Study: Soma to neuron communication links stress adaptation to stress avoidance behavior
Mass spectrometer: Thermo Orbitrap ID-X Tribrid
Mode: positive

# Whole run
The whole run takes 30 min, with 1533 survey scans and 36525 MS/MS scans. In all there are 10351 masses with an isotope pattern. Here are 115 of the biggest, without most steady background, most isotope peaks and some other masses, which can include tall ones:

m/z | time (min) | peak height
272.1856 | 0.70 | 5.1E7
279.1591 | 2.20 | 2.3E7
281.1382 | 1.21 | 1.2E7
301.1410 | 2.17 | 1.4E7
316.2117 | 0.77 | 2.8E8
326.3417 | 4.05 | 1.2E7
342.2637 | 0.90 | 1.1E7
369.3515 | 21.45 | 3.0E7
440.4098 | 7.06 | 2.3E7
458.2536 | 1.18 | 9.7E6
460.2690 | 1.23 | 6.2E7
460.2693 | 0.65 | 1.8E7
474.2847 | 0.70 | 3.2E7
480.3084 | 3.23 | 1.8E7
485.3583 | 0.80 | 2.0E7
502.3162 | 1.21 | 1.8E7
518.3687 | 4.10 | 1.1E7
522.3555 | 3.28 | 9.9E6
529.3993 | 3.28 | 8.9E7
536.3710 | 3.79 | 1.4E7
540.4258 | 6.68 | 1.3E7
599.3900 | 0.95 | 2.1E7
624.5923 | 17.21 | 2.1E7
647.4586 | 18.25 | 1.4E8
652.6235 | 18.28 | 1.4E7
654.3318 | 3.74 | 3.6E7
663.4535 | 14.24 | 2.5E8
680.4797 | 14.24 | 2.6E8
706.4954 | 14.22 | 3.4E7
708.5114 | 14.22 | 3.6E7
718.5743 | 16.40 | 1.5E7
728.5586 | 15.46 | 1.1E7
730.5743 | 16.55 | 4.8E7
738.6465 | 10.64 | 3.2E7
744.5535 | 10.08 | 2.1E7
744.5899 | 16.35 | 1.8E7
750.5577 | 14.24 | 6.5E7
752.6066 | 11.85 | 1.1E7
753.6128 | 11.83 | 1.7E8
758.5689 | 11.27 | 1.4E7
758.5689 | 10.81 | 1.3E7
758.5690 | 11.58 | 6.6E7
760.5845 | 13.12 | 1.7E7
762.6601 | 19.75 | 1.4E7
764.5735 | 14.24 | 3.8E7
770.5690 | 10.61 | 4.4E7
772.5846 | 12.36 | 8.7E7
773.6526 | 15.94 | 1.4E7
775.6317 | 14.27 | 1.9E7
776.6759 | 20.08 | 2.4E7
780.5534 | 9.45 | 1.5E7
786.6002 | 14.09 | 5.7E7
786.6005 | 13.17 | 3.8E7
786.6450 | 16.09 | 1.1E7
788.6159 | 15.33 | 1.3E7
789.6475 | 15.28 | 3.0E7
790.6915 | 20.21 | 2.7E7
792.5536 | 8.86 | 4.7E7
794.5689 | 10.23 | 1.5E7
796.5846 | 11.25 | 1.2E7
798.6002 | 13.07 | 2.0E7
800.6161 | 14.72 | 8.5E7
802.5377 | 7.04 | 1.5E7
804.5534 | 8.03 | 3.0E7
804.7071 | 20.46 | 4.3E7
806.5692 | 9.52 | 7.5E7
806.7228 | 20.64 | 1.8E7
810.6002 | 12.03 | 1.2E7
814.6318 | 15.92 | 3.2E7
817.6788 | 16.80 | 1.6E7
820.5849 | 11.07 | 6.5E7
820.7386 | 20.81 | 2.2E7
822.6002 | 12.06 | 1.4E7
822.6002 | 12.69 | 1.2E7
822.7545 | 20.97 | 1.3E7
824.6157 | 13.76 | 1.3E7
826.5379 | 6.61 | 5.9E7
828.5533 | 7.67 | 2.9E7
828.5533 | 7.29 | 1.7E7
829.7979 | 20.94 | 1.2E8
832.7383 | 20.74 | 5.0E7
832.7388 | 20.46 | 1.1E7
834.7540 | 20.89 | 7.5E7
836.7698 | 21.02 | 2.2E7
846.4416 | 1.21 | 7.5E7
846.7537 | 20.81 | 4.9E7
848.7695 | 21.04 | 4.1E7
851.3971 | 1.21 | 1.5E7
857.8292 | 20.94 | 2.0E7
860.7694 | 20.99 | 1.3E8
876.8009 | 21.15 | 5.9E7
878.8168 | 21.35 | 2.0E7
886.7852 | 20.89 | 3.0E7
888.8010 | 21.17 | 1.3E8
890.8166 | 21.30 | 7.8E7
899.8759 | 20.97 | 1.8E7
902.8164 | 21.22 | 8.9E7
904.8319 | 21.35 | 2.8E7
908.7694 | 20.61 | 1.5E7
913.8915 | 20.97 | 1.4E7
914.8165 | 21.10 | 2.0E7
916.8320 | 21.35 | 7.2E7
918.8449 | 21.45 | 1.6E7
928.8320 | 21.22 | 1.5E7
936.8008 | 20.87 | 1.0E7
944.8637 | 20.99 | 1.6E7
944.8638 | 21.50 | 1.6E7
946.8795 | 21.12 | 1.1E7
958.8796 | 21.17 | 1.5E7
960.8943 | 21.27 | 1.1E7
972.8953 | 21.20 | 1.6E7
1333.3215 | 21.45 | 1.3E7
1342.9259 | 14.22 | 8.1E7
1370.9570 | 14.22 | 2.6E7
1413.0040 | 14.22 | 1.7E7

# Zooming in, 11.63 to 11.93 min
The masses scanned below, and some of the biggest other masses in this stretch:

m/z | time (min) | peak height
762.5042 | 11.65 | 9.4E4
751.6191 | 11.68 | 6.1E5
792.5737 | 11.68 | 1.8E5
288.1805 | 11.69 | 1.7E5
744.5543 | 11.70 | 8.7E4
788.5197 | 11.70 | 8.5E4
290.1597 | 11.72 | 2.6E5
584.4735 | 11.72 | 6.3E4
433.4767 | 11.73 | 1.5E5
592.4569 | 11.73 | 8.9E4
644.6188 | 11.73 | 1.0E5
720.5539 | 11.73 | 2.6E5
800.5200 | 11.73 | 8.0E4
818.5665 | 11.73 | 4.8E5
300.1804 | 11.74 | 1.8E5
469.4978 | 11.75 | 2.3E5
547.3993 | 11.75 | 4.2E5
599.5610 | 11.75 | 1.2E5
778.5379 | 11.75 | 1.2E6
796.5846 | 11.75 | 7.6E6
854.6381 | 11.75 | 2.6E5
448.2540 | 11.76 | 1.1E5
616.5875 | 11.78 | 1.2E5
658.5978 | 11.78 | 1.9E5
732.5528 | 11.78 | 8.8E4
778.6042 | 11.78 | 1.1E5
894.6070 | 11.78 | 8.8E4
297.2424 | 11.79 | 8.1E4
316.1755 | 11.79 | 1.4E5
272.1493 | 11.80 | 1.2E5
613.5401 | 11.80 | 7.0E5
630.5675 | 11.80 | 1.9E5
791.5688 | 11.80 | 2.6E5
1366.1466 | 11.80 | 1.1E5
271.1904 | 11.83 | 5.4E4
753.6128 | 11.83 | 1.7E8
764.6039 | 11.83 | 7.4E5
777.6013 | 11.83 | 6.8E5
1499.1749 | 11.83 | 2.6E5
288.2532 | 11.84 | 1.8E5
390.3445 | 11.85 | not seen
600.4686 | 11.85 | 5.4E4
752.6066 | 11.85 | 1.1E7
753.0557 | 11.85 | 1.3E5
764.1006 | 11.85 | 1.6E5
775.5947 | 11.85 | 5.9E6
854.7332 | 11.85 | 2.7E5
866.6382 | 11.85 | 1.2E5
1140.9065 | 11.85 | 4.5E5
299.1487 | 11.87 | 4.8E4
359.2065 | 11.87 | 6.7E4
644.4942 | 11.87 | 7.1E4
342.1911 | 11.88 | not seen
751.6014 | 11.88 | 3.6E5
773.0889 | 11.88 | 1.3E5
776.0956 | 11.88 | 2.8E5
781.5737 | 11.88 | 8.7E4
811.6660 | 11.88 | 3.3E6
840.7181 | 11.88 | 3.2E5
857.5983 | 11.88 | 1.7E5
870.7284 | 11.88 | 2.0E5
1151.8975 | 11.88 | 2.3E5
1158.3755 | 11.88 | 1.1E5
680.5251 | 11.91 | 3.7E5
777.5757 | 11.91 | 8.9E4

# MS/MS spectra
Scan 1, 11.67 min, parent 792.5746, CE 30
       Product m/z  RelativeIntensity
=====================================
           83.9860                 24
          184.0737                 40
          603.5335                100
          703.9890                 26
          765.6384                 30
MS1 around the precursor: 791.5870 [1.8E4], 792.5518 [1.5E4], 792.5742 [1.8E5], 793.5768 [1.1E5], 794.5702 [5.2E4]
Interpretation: Level 3: PG 36:2 | C42H79O10P | [M+NH4]+.
Peak assignments:
  603.5335 C39H71O4+

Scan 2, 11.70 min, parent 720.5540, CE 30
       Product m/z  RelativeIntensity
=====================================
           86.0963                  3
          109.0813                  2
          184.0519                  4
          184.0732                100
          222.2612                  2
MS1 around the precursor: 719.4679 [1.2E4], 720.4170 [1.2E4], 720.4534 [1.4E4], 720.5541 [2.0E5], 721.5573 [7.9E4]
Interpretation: [M+H]+ of PC 31:0, C39H78NO8P (rule-based lipid annotation).
Peak assignments:
  184.0732 C5H15NO4P+

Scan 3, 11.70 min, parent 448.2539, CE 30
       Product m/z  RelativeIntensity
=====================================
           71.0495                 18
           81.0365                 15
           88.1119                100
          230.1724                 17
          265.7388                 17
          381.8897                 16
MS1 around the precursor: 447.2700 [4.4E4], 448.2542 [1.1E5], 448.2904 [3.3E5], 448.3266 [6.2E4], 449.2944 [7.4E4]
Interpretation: Fragments with one fitting formula: 88.1119 C5H14N+, 71.0495 C4H7O+. The spectrum may be mixed.

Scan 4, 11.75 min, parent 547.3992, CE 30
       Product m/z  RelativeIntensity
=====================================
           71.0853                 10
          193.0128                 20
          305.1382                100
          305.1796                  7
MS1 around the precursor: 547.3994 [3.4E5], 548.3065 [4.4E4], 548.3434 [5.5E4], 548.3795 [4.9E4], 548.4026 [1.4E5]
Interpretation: Ion C33H55O6+, likely [M+H]+ of C33H54O6; structure open. Likely class: Benzene and substituted derivatives.
Structure candidates for C33H54O6 [M+H]+, most likely first:
  0.19 trioctyl benzene-1,2,4-tricarboxylate, CCCCCCCCOC(=O)c1ccc(C(=O)OCCCCCCCC)c(C(=O)OCCCCCCCC)c1
  0.15 Tris(2-ethylhexyl)trimellitate, CCCCC(CC)COC(=O)c1ccc(C(=O)OCC(CC)CCCC)c(C(=O)OCC(CC)CCCC)c1
  0.06 tris(6-methylheptyl) benzene-1,2,4-tricarboxylate, CC(C)CCCCCOC(=O)c1ccc(C(=O)OCCCCCC(C)C)c(C(=O)OCCCCCC(C)C)c1
  0.60 other
Peak assignments:
  305.1382 C17H21O5+
  193.0128 C9H5O5+
  71.0853 C5H11+

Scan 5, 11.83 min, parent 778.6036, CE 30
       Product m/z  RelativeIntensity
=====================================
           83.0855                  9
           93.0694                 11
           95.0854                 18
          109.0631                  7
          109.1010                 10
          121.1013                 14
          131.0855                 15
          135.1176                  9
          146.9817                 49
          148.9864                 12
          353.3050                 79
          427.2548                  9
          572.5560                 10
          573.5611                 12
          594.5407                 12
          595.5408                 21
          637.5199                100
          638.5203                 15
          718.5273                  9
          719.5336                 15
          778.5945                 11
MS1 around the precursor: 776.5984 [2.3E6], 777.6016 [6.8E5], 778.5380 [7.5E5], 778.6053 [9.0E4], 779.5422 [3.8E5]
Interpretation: Fragments with one fitting formula: 131.0855 C10H11+, 121.1013 C9H13+, 109.1010 C8H13+, 95.0854 C7H11+, 93.0694 C7H9+, 83.0855 C6H11+. The spectrum may be mixed.

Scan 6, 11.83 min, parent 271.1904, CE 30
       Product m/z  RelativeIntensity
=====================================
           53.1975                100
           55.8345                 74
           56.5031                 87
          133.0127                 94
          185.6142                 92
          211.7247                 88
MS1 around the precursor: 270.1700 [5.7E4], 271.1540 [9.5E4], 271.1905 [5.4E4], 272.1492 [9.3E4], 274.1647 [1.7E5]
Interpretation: Best ion formula, uncertain: C15H27O4+. This ion alone may not settle the call. Much of the strong signal is not assigned to this ion. The spectrum may be mixed.

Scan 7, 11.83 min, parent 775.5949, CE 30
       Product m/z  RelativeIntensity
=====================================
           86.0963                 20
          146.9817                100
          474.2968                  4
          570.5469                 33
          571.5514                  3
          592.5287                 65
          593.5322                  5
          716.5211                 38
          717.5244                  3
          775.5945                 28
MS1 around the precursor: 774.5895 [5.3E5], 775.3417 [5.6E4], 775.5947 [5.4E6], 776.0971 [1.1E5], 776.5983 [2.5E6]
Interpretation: Best ion formula, uncertain: C42H84N2O8P+. This ion alone may not settle the call.
Peak assignments:
  775.5945 C42H84N2O8P+ precursor
  716.5211 C39H75NO8P+ (loss of C3H9N)
  592.5287 C37H70NO4+ (loss of C5H14NO4P)
  570.5469 C38H70N2O+•
  474.2968 C24H45NO6P+
  86.0963 C5H12N+

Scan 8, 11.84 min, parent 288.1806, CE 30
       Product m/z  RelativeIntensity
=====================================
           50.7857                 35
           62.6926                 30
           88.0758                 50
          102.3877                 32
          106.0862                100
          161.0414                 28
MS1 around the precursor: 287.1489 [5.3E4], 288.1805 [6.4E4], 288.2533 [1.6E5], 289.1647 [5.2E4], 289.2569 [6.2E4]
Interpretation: Best ion formula, uncertain: C14H26NO5+. The spectrum may be mixed.
Peak assignments:
  106.0862 C4H12NO2+ (loss of C10H14O3)
  88.0758 C4H10NO+

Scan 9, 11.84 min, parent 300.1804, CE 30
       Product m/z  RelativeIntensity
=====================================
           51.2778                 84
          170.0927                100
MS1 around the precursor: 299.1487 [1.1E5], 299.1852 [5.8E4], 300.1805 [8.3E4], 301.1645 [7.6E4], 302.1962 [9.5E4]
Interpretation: Best ion formula, uncertain: C15H26NO5+. A better scan would help confirm this.

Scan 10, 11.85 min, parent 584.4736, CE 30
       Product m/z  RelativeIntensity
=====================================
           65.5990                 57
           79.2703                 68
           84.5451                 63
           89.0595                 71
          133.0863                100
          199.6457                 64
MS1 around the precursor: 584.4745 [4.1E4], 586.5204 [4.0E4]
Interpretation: Ion formula C30H66NO9+; adduct and structure open. A better scan would help confirm this. Much of the strong signal is not assigned to this ion.

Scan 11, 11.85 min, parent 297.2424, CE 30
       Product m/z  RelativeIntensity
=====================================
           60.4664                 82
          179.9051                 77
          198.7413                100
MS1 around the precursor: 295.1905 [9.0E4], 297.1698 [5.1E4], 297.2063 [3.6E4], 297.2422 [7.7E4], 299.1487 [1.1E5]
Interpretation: Best ion formula, uncertain: C18H33O3+. A better scan would help confirm this. Much of the strong signal is not assigned to this ion. The spectrum may be mixed.

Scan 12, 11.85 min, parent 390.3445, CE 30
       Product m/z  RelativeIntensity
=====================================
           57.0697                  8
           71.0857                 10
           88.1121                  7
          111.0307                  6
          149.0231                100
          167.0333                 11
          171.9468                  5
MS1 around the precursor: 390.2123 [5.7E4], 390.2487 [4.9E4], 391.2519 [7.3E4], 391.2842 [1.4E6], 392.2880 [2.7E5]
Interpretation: Fragments with one fitting formula: 88.1121 C5H14N+, 71.0857 C5H11+, 57.0697 C4H9+.

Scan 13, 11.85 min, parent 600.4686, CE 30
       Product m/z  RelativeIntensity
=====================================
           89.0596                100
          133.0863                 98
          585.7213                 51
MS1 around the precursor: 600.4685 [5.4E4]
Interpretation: [M+NH4]+ of C30H62O10; a weak lead is Polidocanol, CCCCCCCCCCCCOCCOCCOCCOCCOCCOCCOCCOCCOCCO or something close to it.
Structure candidates for C30H62O10 [M+NH4]+, most likely first:
  0.49 Polidocanol, CCCCCCCCCCCCOCCOCCOCCOCCOCCOCCOCCOCCOCCO
  0.51 other
Peak assignments:
  133.0863 C6H13O3+
  89.0596 C4H9O2+

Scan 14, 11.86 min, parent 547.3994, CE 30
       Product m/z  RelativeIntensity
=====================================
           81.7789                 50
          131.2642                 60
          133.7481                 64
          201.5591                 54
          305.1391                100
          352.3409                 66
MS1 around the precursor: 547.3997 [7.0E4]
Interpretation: Ion formula C33H55O6+; adduct and structure open. A better scan would help confirm this. Much of the strong signal is not assigned to this ion.

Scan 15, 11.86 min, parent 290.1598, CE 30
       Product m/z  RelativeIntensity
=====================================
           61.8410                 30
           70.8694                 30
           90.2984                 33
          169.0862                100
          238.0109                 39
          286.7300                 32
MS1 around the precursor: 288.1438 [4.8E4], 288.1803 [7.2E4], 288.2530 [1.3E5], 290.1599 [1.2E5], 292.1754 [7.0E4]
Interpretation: Best ion formula, uncertain: C13H24NO6+. Much of the strong signal is not assigned to this ion.

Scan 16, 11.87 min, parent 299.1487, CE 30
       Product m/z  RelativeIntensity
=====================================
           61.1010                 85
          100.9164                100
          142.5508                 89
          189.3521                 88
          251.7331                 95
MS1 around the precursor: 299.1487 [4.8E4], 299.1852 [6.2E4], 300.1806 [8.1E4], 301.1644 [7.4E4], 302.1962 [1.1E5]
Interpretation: Best ion formula, uncertain: C15H23O6+. This ion alone may not settle the call. Much of the strong signal is not assigned to this ion. The spectrum may be mixed.

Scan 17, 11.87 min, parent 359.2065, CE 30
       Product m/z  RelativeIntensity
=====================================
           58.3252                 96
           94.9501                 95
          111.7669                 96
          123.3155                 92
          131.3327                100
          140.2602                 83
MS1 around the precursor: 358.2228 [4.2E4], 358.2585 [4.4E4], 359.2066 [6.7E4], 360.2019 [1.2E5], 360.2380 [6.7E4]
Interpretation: Best ion formula, uncertain: C18H31O7+. This ion alone may not settle the call. Much of the strong signal is not assigned to this ion.

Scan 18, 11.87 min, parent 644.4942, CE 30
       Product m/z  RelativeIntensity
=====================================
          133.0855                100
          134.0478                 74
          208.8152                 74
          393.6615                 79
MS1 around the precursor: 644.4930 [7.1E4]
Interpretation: Ion C32H70NO11+, likely [M+NH4]+ of C32H66O11; structure open. Much of the strong signal is not assigned to this ion.

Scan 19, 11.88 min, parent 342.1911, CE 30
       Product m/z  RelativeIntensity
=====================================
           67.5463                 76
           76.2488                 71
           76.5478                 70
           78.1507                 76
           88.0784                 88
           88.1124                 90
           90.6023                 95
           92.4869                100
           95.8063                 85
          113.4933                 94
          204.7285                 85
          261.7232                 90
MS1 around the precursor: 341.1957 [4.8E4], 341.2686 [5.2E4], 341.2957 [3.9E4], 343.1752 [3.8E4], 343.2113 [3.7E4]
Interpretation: Best ion formula, uncertain: C17H28NO6+. Much of the strong signal is not assigned to this ion.

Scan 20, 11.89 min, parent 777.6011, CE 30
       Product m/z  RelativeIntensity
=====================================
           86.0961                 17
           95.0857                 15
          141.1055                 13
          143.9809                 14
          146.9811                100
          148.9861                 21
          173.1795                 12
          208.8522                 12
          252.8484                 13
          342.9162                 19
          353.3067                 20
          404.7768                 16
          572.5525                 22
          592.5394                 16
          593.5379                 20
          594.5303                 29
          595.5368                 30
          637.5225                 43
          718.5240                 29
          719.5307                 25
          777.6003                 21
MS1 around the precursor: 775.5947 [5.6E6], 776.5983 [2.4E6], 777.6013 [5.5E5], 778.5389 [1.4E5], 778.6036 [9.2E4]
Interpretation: Fragments with one fitting formula: 95.0857 C7H11+, 86.0961 C5H12N+. Commonly read as 86.0961 (leucine or isoleucine immonium), though other structures fit.

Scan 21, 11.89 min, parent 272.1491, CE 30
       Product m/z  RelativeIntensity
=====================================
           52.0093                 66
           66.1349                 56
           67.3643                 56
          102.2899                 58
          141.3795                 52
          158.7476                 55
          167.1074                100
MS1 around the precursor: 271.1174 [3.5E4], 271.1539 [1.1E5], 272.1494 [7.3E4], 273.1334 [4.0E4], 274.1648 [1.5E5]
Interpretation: Best ion formula, uncertain: C13H22NO5+. A better scan would help confirm this. Much of the strong signal is not assigned to this ion.

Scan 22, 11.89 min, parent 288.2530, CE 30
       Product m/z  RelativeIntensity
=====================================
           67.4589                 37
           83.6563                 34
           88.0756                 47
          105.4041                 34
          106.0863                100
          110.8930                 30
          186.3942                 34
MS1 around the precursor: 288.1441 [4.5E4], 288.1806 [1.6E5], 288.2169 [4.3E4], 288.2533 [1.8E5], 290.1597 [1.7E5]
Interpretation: Ion C16H34NO3+, likely [M+H]+ of C16H33NO3; structure open. Much of the strong signal is not assigned to this ion. The spectrum may be mixed.

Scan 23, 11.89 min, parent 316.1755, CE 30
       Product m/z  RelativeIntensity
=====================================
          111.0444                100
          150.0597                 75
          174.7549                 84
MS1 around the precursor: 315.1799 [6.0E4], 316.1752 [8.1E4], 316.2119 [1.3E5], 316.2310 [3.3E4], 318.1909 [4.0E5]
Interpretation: Best ion formula, uncertain: C15H26NO6+. A better scan would help confirm this. Much of the strong signal is not assigned to this ion. The spectrum may be mixed.

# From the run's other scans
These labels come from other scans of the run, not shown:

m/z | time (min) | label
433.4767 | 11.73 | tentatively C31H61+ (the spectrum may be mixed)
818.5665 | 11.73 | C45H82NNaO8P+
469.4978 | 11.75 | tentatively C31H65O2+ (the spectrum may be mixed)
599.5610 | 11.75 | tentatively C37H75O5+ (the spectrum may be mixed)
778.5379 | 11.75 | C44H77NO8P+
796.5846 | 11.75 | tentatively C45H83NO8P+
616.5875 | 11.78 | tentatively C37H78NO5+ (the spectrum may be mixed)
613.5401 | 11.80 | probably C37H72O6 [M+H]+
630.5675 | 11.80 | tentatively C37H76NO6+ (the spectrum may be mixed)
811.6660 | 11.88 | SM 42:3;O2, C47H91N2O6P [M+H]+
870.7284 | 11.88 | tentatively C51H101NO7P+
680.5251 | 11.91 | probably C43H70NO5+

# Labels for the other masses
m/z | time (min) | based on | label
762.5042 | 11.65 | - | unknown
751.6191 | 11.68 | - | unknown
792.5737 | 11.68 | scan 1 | PG 36:2 or its isomer BMP, C42H79O10P [M+NH4]+
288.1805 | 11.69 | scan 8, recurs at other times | tentatively C14H26NO5+ (the spectrum may be mixed) (perhaps background, or a peak's tail)
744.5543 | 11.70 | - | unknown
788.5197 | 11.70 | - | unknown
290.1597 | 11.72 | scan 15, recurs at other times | tentatively C13H24NO6+ (the spectrum may be mixed) (perhaps background, or a peak's tail)
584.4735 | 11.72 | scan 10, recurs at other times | probably C30H66NO9+ (the spectrum may be mixed) (perhaps background, or a peak's tail)
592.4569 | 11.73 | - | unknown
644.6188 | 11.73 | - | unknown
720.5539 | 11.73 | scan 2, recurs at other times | PC 31:0, C39H78NO8P [M+H]+ (perhaps background, or a peak's tail)
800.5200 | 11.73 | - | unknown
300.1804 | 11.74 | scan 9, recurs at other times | tentatively C15H26NO5+ (perhaps background, or a peak's tail)
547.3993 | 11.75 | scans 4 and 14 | probably C33H54O6 [M+H]+
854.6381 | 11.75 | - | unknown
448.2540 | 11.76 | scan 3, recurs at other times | unknown (perhaps background, or a peak's tail)
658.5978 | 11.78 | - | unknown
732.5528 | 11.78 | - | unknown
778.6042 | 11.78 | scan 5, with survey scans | probably an isotope peak of 775.5947
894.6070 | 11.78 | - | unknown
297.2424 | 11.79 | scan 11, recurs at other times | tentatively C18H33O3+ (the spectrum may be mixed) (perhaps background, or a peak's tail)
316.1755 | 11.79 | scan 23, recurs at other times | tentatively C15H26NO6+ (the spectrum may be mixed) (perhaps background, or a peak's tail)
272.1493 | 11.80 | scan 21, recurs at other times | tentatively C13H22NO5+ (the spectrum may be mixed) (perhaps background, or a peak's tail)
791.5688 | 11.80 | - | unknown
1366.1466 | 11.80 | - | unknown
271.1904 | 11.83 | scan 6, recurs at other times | tentatively C15H27O4+ (the spectrum may be mixed) (perhaps background, or a peak's tail)
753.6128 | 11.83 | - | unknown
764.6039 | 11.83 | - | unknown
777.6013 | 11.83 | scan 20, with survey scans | probably an isotope peak of 775.5947
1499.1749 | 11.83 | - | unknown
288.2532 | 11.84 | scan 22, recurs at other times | probably C16H33NO3 [M+H]+ (the spectrum may be mixed) (perhaps background, or a peak's tail)
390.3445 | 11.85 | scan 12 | unknown
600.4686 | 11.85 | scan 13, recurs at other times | tentatively Polidocanol or an isomer, C30H62O10 [M+NH4]+, usually a lab contaminant (perhaps background, or a peak's tail)
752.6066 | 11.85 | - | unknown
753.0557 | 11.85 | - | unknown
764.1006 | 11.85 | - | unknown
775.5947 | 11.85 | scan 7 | tentatively C42H84N2O8P+
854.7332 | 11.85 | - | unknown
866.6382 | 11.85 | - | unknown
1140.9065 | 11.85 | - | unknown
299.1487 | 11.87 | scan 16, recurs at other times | tentatively C15H23O6+ (the spectrum may be mixed) (perhaps background, or a peak's tail)
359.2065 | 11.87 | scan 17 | tentatively C18H31O7+ (the spectrum may be mixed)
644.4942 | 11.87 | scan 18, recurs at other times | probably C32H66O11 [M+NH4]+ (the spectrum may be mixed) (perhaps background, or a peak's tail)
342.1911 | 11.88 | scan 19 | tentatively C17H28NO6+ (the spectrum may be mixed) (not in the survey scan, so doubtful)
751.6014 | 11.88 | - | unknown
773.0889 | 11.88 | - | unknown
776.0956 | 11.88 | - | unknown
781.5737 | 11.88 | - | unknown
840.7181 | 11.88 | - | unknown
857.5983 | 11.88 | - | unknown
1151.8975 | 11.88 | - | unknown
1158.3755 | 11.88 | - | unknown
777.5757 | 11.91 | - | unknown